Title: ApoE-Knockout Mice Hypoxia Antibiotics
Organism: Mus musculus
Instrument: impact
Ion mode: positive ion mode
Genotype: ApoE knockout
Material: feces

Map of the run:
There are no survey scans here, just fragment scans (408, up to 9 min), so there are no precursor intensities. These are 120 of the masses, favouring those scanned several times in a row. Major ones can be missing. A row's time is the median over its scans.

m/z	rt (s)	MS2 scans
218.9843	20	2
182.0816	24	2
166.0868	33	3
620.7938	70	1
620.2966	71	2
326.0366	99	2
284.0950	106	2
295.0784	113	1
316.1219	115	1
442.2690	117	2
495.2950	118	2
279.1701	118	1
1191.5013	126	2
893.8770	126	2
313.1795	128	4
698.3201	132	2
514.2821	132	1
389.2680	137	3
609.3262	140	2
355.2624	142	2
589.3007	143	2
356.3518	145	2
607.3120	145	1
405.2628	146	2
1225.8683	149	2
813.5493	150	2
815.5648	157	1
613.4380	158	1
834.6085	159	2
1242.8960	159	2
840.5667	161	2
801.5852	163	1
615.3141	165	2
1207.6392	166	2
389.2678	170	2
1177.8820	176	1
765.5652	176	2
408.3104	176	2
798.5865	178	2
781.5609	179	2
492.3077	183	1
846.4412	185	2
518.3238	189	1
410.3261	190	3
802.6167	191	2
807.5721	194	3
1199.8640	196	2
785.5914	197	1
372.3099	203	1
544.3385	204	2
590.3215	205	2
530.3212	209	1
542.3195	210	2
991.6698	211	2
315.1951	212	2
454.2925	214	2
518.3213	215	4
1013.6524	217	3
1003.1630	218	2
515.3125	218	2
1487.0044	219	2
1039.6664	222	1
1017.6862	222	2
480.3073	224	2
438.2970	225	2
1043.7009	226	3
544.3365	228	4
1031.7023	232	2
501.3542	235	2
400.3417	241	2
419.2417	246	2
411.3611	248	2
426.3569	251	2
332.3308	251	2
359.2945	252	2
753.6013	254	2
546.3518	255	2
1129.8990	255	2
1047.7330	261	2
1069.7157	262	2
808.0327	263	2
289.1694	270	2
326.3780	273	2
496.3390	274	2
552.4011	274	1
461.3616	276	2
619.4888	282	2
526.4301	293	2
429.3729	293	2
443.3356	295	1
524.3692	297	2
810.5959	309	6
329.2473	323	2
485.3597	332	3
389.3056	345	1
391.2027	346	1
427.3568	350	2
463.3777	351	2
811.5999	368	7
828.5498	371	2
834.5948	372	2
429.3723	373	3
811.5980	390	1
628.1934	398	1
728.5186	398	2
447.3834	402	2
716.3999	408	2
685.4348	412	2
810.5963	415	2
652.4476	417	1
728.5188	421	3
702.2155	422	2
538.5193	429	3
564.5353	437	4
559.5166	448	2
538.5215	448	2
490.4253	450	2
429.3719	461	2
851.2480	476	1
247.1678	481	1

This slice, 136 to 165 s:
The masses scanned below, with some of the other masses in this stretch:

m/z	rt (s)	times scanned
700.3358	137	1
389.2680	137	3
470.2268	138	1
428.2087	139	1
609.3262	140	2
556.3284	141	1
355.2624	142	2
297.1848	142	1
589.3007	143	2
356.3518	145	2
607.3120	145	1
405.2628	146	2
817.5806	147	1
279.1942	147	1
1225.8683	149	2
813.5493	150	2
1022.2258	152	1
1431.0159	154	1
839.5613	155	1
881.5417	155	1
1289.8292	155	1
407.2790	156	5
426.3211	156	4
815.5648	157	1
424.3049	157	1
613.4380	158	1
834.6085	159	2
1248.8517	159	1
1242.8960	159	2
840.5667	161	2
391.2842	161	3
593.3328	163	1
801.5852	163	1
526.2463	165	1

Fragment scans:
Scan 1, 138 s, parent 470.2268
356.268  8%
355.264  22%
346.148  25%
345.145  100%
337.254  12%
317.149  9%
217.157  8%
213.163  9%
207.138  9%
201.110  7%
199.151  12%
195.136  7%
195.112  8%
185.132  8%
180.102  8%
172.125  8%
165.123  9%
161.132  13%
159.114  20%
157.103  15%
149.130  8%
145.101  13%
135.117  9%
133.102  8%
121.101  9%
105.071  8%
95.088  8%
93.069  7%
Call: Small ions: 165.123 C6H17N2O3+, 161.132 C12H17+, 145.101 C11H13+, 135.117 C10H15+, 133.102 C10H13+, 121.101 C9H13+, 93.069 C7H9+. No confident formula. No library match.

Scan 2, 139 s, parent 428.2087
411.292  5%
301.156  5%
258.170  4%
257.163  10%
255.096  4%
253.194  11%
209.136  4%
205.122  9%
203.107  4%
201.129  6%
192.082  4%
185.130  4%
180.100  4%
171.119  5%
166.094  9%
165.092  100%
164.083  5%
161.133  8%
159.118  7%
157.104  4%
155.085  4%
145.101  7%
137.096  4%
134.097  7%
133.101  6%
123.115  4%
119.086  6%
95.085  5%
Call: C21H34NO6S+; most likely C21H33NO6S as [M+H]+. No structure assigned. Confidence 0.79.
Peak assignments: 95.085 C7H11+; 119.086 C9H11+; 133.101 C10H13+; 134.097 C9H12N+; 137.096 C9H13O+; 145.101 C11H13+; 155.085 C12H11+; 157.104 C9H17S+; 161.133 C12H17+; 165.092 C10H13O2+; 203.107 C13H15O2+; 205.122 C13H17O2+; 209.136 C13H21S+; 253.194 C19H25+; 258.170 C13H24NO4+ (C8H10O2S lost)
Possible structures for C21H33NO6S [M+H]+ (probability): Cc1c(C)c2c(c(C)c1O)CCC(C)(CCCC(C)C(=O)NCCS(=O)(=O)O)O2 (in silico) (0.12); not listed (0.88)

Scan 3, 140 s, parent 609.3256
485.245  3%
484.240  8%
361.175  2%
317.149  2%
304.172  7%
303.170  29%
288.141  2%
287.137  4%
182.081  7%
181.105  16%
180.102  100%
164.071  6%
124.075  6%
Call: C33H45N4O7+; most likely C33H44N4O7 as [M+H]+. No structure assigned. Confidence 0.87. Class: Tetrapyrroles and derivatives.
Peak assignments: 124.075 C7H10NO+; 164.071 C9H10NO2+; 180.102 C10H14NO2+; 182.081 C9H12NO3+; 303.170 C17H23N2O3+

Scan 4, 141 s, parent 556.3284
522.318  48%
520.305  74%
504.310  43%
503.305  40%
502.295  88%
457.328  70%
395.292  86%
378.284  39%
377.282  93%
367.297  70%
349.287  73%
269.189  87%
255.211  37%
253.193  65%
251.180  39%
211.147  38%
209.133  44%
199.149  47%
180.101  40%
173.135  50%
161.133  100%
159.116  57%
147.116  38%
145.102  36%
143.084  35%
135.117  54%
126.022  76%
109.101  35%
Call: C29H50NO7S+; most likely C29H49NO7S as [M+H]+. No structure assigned. Confidence 0.83. Class: Steroids and steroid derivatives.
Peak assignments: 109.101 C8H13+; 126.022 C2H8NO3S+; 135.117 C10H15+; 145.102 C11H13+; 161.133 C12H17+; 199.149 C15H19+; 209.133 C16H17+; 211.147 C16H19+; 251.180 C19H23+; 255.211 C19H27+; 269.189 C19H25O+; 377.282 C27H37O+; 502.295 C26H46O7S+•; 503.305 C26H47O7S+ (C3H3N lost)
Possible structures for C29H49NO7S [M+H]+ (probability): CC(=CCCC(C)C1CCC2C3C(O)C(O)C4CC(O)CCC4(C)C3CCC12C)C(=O)NCCS(=O)(=O)O (in silico) (0.07); CC(CCCC(C)C1CCC2C3C(=O)CC4CC(O)CCC4(C)C3CC(O)C12C)C(=O)NCCS(=O)(=O)O (in silico) (0.03); not listed (0.90)

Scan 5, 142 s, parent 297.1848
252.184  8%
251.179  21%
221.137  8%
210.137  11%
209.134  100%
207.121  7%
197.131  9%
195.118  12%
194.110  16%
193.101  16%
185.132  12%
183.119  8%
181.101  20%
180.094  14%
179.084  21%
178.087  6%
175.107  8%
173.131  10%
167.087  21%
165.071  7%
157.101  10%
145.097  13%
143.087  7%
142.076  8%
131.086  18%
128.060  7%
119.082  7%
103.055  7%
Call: Ion formula C20H25O2+; adduct and structure open. A better scan would help confirm this. Confidence 0.96.
Peak assignments: 103.055 C8H7+ (C12H18O2 lost); 131.086 C10H11+ (C10H14O2 lost); 143.087 C11H11+ (C9H14O2 lost); 157.101 C12H13+ (C8H12O2 lost); 165.071 C13H9+ (C7H16O2 lost); 180.094 C14H12+•; 181.101 C14H13+ (C6H12O2 lost); 193.101 C15H13+ (C5H12O2 lost); 194.110 C15H14+•; 209.134 C16H17+ (C4H8O2 lost); 251.179 C19H23+ (CH2O2 lost)

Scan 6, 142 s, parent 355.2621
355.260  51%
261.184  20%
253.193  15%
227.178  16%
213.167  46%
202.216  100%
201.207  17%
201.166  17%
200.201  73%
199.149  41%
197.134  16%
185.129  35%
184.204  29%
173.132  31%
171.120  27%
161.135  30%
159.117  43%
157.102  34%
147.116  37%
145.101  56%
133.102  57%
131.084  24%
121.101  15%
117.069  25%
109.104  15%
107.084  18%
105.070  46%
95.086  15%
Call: Small ions: 173.132 C13H17+, 159.117 C12H15+, 157.102 C12H13+, 145.101 C11H13+, 133.102 C10H13+, 121.101 C9H13+, 117.069 C9H9+, 105.070 C8H9+, 95.086 C7H11+. No confident formula. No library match.

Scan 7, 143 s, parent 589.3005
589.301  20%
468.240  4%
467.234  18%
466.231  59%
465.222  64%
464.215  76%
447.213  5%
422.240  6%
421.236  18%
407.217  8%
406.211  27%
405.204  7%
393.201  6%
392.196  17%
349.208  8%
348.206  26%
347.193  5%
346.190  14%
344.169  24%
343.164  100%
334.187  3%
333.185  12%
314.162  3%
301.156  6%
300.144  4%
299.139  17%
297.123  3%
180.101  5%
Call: C33H41N4O6+; most likely C33H40N4O6 as [M+H]+. No structure assigned.

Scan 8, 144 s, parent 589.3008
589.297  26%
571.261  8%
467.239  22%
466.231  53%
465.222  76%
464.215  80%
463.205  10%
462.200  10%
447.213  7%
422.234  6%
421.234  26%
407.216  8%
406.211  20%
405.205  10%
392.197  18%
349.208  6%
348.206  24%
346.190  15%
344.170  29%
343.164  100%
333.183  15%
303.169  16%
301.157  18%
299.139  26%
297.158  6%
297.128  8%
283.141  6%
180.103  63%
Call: C33H41N4O6+; most likely C33H40N4O6 as [M+H]+. No structure assigned. Confidence 0.96. Class: Tetrapyrroles and derivatives.
Peak assignments: 180.103 C10H14NO2+; 283.141 C12H19N4O4+; 297.128 C22H17O+; 299.139 C17H19N2O3+; 301.157 C20H19N3+•; 303.169 C17H23N2O3+; 333.183 C18H25N2O4+; 343.164 C19H23N2O4+; 348.206 C22H26N3O+; 392.197 C23H26N3O3+ (C10H15NO3 lost); 405.205 C26H29O4+ (C7H12N4O2 lost); 406.211 C24H28N3O3+ (C9H13NO3 lost); 421.234 C22H33N2O6+ (C11H8N2 lost); 422.234 C26H32NO4+ (C7H9N3O2 lost); 462.200 C26H28N3O5+ (C7H13NO lost); 589.297 C33H41N4O6+ (precursor)
Possible structures for C33H40N4O6 [M+H]+ (probability): C=CC1=C(C)C(CC2=NC(=Cc3[nH]c(CC4NC(=O)C(C)=C4CC)c(C)c3CCC(=O)O)C(CCC(=O)O)=C2C)NC1=O (0.50); not listed (0.50)

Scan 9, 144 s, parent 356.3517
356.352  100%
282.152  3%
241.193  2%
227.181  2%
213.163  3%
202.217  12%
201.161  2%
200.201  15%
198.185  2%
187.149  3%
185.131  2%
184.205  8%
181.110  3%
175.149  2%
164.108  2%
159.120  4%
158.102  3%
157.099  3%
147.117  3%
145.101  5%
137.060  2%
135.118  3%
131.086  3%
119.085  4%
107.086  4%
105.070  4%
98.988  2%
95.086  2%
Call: Ion formula probably C22H46NO2+.

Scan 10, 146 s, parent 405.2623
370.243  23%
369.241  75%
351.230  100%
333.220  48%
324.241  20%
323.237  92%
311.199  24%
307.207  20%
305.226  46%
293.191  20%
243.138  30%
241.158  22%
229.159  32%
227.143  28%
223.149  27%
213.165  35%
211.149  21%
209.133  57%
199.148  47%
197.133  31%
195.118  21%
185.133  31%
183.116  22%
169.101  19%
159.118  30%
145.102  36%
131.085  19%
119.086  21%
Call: C24H37O5+; most likely C24H36O5 as [M+H]+. No structure assigned. Confidence 0.88.
Peak assignments: 119.086 C9H11+; 131.085 C10H11+; 145.102 C11H13+; 159.118 C12H15+; 169.101 C13H13+; 185.133 C14H17+; 195.118 C15H15+; 197.133 C15H17+; 199.148 C15H19+; 209.133 C16H17+; 211.149 C16H19+ (C8H18O5 lost); 213.165 C16H21+ (C8H16O5 lost); 227.143 C16H19O+ (C8H18O4 lost); 229.159 C16H21O+ (C8H16O4 lost); 241.158 C17H21O+ (C7H16O4 lost); 243.138 C16H19O2+ (C8H18O3 lost); 293.191 C21H25O+; 305.226 C23H29+; 307.207 C22H27O+; 323.237 C23H31O+; 333.220 C24H29O+; 369.241 C24H33O3+ (2 H2O lost)
Possible structures for C24H36O5 [M+H]+ (probability): 7beta-hydroxy-3,12-dioxo-5beta-cholan-24-oate, CC(CCC(=O)O)C1CCC2C3C(O)CC4CC(=O)CCC4(C)C3CC(=O)C12C (0.10); not listed (0.90)

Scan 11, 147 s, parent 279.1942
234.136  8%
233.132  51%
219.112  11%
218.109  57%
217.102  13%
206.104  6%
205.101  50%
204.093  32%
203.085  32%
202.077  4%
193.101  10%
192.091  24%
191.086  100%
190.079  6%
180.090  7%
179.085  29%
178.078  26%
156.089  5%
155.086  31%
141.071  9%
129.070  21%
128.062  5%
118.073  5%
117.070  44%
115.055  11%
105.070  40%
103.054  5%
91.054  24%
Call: Small ions: 117.070 C9H9+, 105.070 C8H9+, 91.054 C7H7+. No confident formula. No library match.

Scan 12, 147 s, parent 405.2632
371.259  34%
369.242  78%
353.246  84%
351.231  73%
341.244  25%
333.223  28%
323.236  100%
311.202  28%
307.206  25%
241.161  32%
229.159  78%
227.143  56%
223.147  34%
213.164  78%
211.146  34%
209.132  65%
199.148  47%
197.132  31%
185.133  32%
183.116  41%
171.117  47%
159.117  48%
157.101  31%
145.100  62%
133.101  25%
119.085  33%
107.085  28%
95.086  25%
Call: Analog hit: 3-alpha-7-beta-12-keto | CC(CCC(=O)O)C1CCC2C3C(O)CC4CC(O)CCC4(C)C3CC(=O)C12C | [M+H-H2O]+ | delta +15.9949 | +O. That gives C24H37O5+. Treat the relationship as a lead only.
Peak assignments: 107.085 C8H11+; 119.085 C9H11+; 133.101 C10H13+; 145.100 C11H13+; 157.101 C12H13+; 159.117 C12H15+; 171.117 C13H15+; 183.116 C14H15+; 185.133 C14H17+; 199.148 C15H19+; 209.132 C16H17+; 213.164 C16H21+ (C8H16O5 lost); 227.143 C16H19O+ (C8H18O4 lost); 229.159 C16H21O+ (C8H16O4 lost); 311.202 C21H27O2+; 323.236 C23H31O+; 333.223 C24H29O+; 351.231 C24H31O2+ (3 H2O lost); 369.242 C24H33O3+ (2 H2O lost)

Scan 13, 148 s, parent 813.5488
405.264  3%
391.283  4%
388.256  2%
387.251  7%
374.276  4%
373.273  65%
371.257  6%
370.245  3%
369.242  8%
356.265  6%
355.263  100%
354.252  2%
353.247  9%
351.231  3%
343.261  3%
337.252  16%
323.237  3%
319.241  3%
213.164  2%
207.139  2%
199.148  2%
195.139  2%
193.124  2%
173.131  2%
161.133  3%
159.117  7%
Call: Ion formula probably C48H77O10+. A better scan would help confirm this. Confidence 0.84.
Peak assignments: 159.117 C12H15+; 337.252 C24H33O+; 353.247 C24H33O2+; 355.263 C24H35O2+; 369.242 C24H33O3+; 371.257 C24H35O3+; 373.273 C24H37O3+
Possible structures for C24H38O5 [2M+H]+ (probability): CC(CCC(=O)O)C1CCC2C3C(O)C(=O)C4CC(O)CCC4(C)C3CCC12C (0.10); not listed (0.90)

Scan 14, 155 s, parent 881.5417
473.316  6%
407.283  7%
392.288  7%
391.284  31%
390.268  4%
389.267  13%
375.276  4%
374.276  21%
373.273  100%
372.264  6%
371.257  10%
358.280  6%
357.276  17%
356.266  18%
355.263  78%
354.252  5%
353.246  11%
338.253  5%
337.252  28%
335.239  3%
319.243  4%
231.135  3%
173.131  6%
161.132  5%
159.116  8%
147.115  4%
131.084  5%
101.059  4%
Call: Small ions: 161.132 C12H17+, 159.116 C12H15+. No confident formula. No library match.

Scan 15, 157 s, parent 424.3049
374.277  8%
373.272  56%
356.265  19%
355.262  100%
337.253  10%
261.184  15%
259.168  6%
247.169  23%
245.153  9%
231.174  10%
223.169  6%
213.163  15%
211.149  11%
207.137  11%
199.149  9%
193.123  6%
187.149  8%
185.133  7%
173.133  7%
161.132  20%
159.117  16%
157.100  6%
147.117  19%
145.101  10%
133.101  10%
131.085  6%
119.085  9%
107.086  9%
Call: Ion formula probably C24H42NO5+.

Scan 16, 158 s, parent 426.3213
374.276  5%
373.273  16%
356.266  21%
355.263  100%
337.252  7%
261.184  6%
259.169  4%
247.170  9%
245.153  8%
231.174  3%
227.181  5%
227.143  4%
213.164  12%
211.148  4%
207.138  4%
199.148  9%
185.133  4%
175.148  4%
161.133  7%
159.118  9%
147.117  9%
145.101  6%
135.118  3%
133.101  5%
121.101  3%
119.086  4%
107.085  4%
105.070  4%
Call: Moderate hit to cholic acid, CC(CCC(=O)O)C1CCC2C3C(O)CC4CC(O)CCC4(C)C3CC(O)C12C; C24H40O5 as [M+NH4]+. The formula is firmer than the structure.
Peak assignments: 105.070 C8H9+; 107.085 C8H11+; 119.086 C9H11+; 121.101 C9H13+; 133.101 C10H13+; 135.118 C10H15+; 145.101 C11H13+; 147.117 C11H15+; 159.118 C12H15+; 161.133 C12H17+; 175.148 C13H19+; 185.133 C14H17+; 199.148 C15H19+; 211.148 C16H19+; 213.164 C16H21+; 227.143 C16H19O+; 227.181 C17H23+; 337.252 C24H33O+; 355.263 C24H35O2+

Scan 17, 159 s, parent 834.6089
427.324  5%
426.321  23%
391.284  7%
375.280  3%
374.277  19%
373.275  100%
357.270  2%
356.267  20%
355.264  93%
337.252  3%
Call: Elutes with scan 16, and together they fit one molecule, C24H40O5, as [M+NH4]+ there and [2M+NH4]+ here. That would make the ion C48H84NO10+.
Peak assignments: 355.264 C24H35O2+; 373.275 C24H37O3+; 391.284 C24H39O4+; 426.321 C24H44NO5+

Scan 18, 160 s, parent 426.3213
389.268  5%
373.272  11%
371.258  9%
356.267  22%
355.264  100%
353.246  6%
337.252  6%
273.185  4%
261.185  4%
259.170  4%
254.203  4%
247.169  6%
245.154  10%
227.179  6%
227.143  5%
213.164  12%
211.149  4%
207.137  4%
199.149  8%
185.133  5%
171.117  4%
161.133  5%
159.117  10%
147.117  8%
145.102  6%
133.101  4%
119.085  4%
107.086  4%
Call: Formula C24H40O5, ion [M+NH4]+. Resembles cholic acid (CC(CCC(=O)O)C1CCC2C3C(O)CC4CC(O)CCC4(C)C3CC(O)C12C) but not peak for peak; possibly an isomer. Compound class: Lipids and lipid-like molecules / Steroids and steroid derivatives.
Peak assignments: 107.086 C8H11+; 119.085 C9H11+; 133.101 C10H13+; 145.102 C11H13+; 147.117 C11H15+; 159.117 C12H15+; 161.133 C12H17+; 171.117 C13H15+; 185.133 C14H17+; 199.149 C15H19+; 211.149 C16H19+; 213.164 C16H21+; 227.143 C16H19O+; 227.179 C17H23+; 337.252 C24H33O+; 355.264 C24H35O2+

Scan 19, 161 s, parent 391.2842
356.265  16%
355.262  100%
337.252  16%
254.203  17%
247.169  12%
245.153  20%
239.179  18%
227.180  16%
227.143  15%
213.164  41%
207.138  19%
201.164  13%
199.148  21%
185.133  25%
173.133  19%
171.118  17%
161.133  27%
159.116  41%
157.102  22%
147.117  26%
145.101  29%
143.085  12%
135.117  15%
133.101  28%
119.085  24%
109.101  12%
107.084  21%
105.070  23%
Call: Elutes with scan 16, and the two masses fit one molecule, C24H40O5, as [M+NH4]+ there and [M+H-H2O]+ here. The ion is then C24H39O4+.
Peak assignments: 105.070 C8H9+; 109.101 C8H13+; 119.085 C9H11+; 133.101 C10H13+; 135.117 C10H15+; 143.085 C11H11+; 145.101 C11H13+; 147.117 C11H15+; 157.102 C12H13+; 159.116 C12H15+; 161.133 C12H17+; 173.133 C13H17+; 185.133 C14H17+; 199.148 C15H19+ (C9H20O4 lost); 201.164 C15H21+ (C9H18O4 lost); 207.138 C13H19O2+ (C11H20O2 lost); 213.164 C16H21+ (C8H18O4 lost); 227.180 C17H23+ (C7H16O4 lost); 245.153 C16H21O2+ (C8H18O2 lost); 247.169 C16H23O2+ (C8H16O2 lost); 254.203 C19H26+•; 337.252 C24H33O+ (3 H2O lost); 355.262 C24H35O2+ (2 H2O lost)
Possible structures (probability): CC(CCC(=O)O)C1CCC2C3CC(=O)C4CC(O)CCC4(C)C3CCC12C as [M+H]+ (0.16); 3beta,7beta-Dihydroxychol-5-en-24-oic Acid, CC(CCC(=O)O)C1CCC2C3C(O)C=C4CC(O)CCC4(C)C3CCC12C as [M+H]+ (0.06); Muricholic acid, CC(CCC(=O)O)C1CCC2C3C(O)C(O)C4CC(O)CCC4(C)C3CCC12C as [M+H-H2O]+ (0.04); 12alpha-hydroxy-3-oxo-5beta-cholan-24-oate, CC(CCC(=O)O)C1CCC2C3CCC4CC(=O)CCC4(C)C3CC(O)C12C as [M+H]+ (0.04); not listed (0.70)

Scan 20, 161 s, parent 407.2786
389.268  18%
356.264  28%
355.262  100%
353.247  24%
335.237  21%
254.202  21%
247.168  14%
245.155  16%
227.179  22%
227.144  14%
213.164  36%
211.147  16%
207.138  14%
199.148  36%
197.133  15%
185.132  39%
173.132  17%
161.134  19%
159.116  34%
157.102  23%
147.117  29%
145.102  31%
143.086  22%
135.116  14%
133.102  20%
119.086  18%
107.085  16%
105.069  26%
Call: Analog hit: Cygnocholic acid | CC(CCC(=O)O)C1CC(O)C2C3C(O)CC4CC(O)CCC4(C)C3CCC12C | [M+H-2H2O]+ | delta +34.0055 | +H2O2. That gives C24H39O5+. Suggests two hydroxyls across a double bond. The scaffold is a hypothesis.
Peak assignments: 105.069 C8H9+; 107.085 C8H11+; 119.086 C9H11+; 133.102 C10H13+; 135.116 C10H15+; 143.086 C11H11+; 145.102 C11H13+; 147.117 C11H15+; 157.102 C12H13+; 159.116 C12H15+; 173.132 C13H17+; 185.132 C14H17+; 199.148 C15H19+; 207.138 C13H19O2+; 213.164 C16H21+ (C8H18O5 lost); 227.179 C17H23+ (C7H16O5 lost); 245.155 C16H21O2+ (C8H18O3 lost); 247.168 C16H23O2+ (C8H16O3 lost); 254.202 C19H26+•; 353.247 C24H33O2+ (3 H2O lost); 389.268 C24H37O4+ (H2O lost)

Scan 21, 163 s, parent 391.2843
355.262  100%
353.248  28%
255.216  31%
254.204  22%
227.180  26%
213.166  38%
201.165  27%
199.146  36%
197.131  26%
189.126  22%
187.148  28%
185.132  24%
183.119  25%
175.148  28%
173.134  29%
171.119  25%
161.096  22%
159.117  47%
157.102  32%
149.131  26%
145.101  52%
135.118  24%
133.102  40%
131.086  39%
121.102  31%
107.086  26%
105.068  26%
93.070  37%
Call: Elutes with scan 16, and the two masses fit one molecule, C24H40O5, as [M+NH4]+ there and [M+H-H2O]+ here. The ion is then C24H39O4+.
Peak assignments: 93.070 C7H9+; 107.086 C8H11+; 121.102 C9H13+; 131.086 C10H11+; 133.102 C10H13+; 145.101 C11H13+; 157.102 C12H13+; 159.117 C12H15+; 161.096 C11H13O+; 173.134 C13H17+; 175.148 C13H19+; 185.132 C14H17+; 187.148 C14H19+; 227.180 C17H23+ (C7H16O4 lost); 254.204 C19H26+•; 355.262 C24H35O2+ (2 H2O lost)

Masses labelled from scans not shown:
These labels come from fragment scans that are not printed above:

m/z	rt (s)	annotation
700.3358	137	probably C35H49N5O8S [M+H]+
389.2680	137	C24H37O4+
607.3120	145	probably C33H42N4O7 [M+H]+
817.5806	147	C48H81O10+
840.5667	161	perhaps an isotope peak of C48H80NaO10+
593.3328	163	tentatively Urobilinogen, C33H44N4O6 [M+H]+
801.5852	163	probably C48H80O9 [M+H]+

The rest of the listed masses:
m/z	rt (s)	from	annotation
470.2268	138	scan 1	unknown
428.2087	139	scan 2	probably C21H33NO6S [M+H]+
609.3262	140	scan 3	probably C33H44N4O7 [M+H]+
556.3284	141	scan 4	probably C29H49NO7S [M+H]+
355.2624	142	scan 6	unknown
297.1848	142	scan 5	probably C20H25O2+
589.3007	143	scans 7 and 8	probably C33H40N4O6 [M+H]+
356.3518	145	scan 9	tentatively C22H46NO2+
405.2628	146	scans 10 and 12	probably C24H36O5 [M+H]+
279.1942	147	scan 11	unknown
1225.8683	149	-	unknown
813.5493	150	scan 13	tentatively C48H77O10+
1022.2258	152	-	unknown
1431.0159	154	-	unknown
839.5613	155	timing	probably [2M+Na]+ of the molecule that gives 426.3211 (tentatively cholic acid or an isomer)
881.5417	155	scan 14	unknown
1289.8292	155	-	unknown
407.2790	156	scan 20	C24H39O5+
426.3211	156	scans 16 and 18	tentatively cholic acid or an isomer, C24H40O5 [M+NH4]+
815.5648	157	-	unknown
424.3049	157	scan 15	tentatively C24H42NO5+
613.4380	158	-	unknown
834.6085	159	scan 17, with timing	probably [2M+NH4]+ of the molecule that gives 426.3211 (tentatively cholic acid or an isomer)
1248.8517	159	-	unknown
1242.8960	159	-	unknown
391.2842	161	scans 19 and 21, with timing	probably [M+H-H2O]+ of the molecule that gives 426.3211 (tentatively cholic acid or an isomer)
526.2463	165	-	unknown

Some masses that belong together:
- At 156 s, 4 masses probably come from one molecule, tentatively cholic acid or an isomer (C24H40O5): 426.3211 [M+NH4]+, 391.2842 [M+H-H2O]+, 839.5613 [2M+Na]+ and 834.6085 [2M+NH4]+.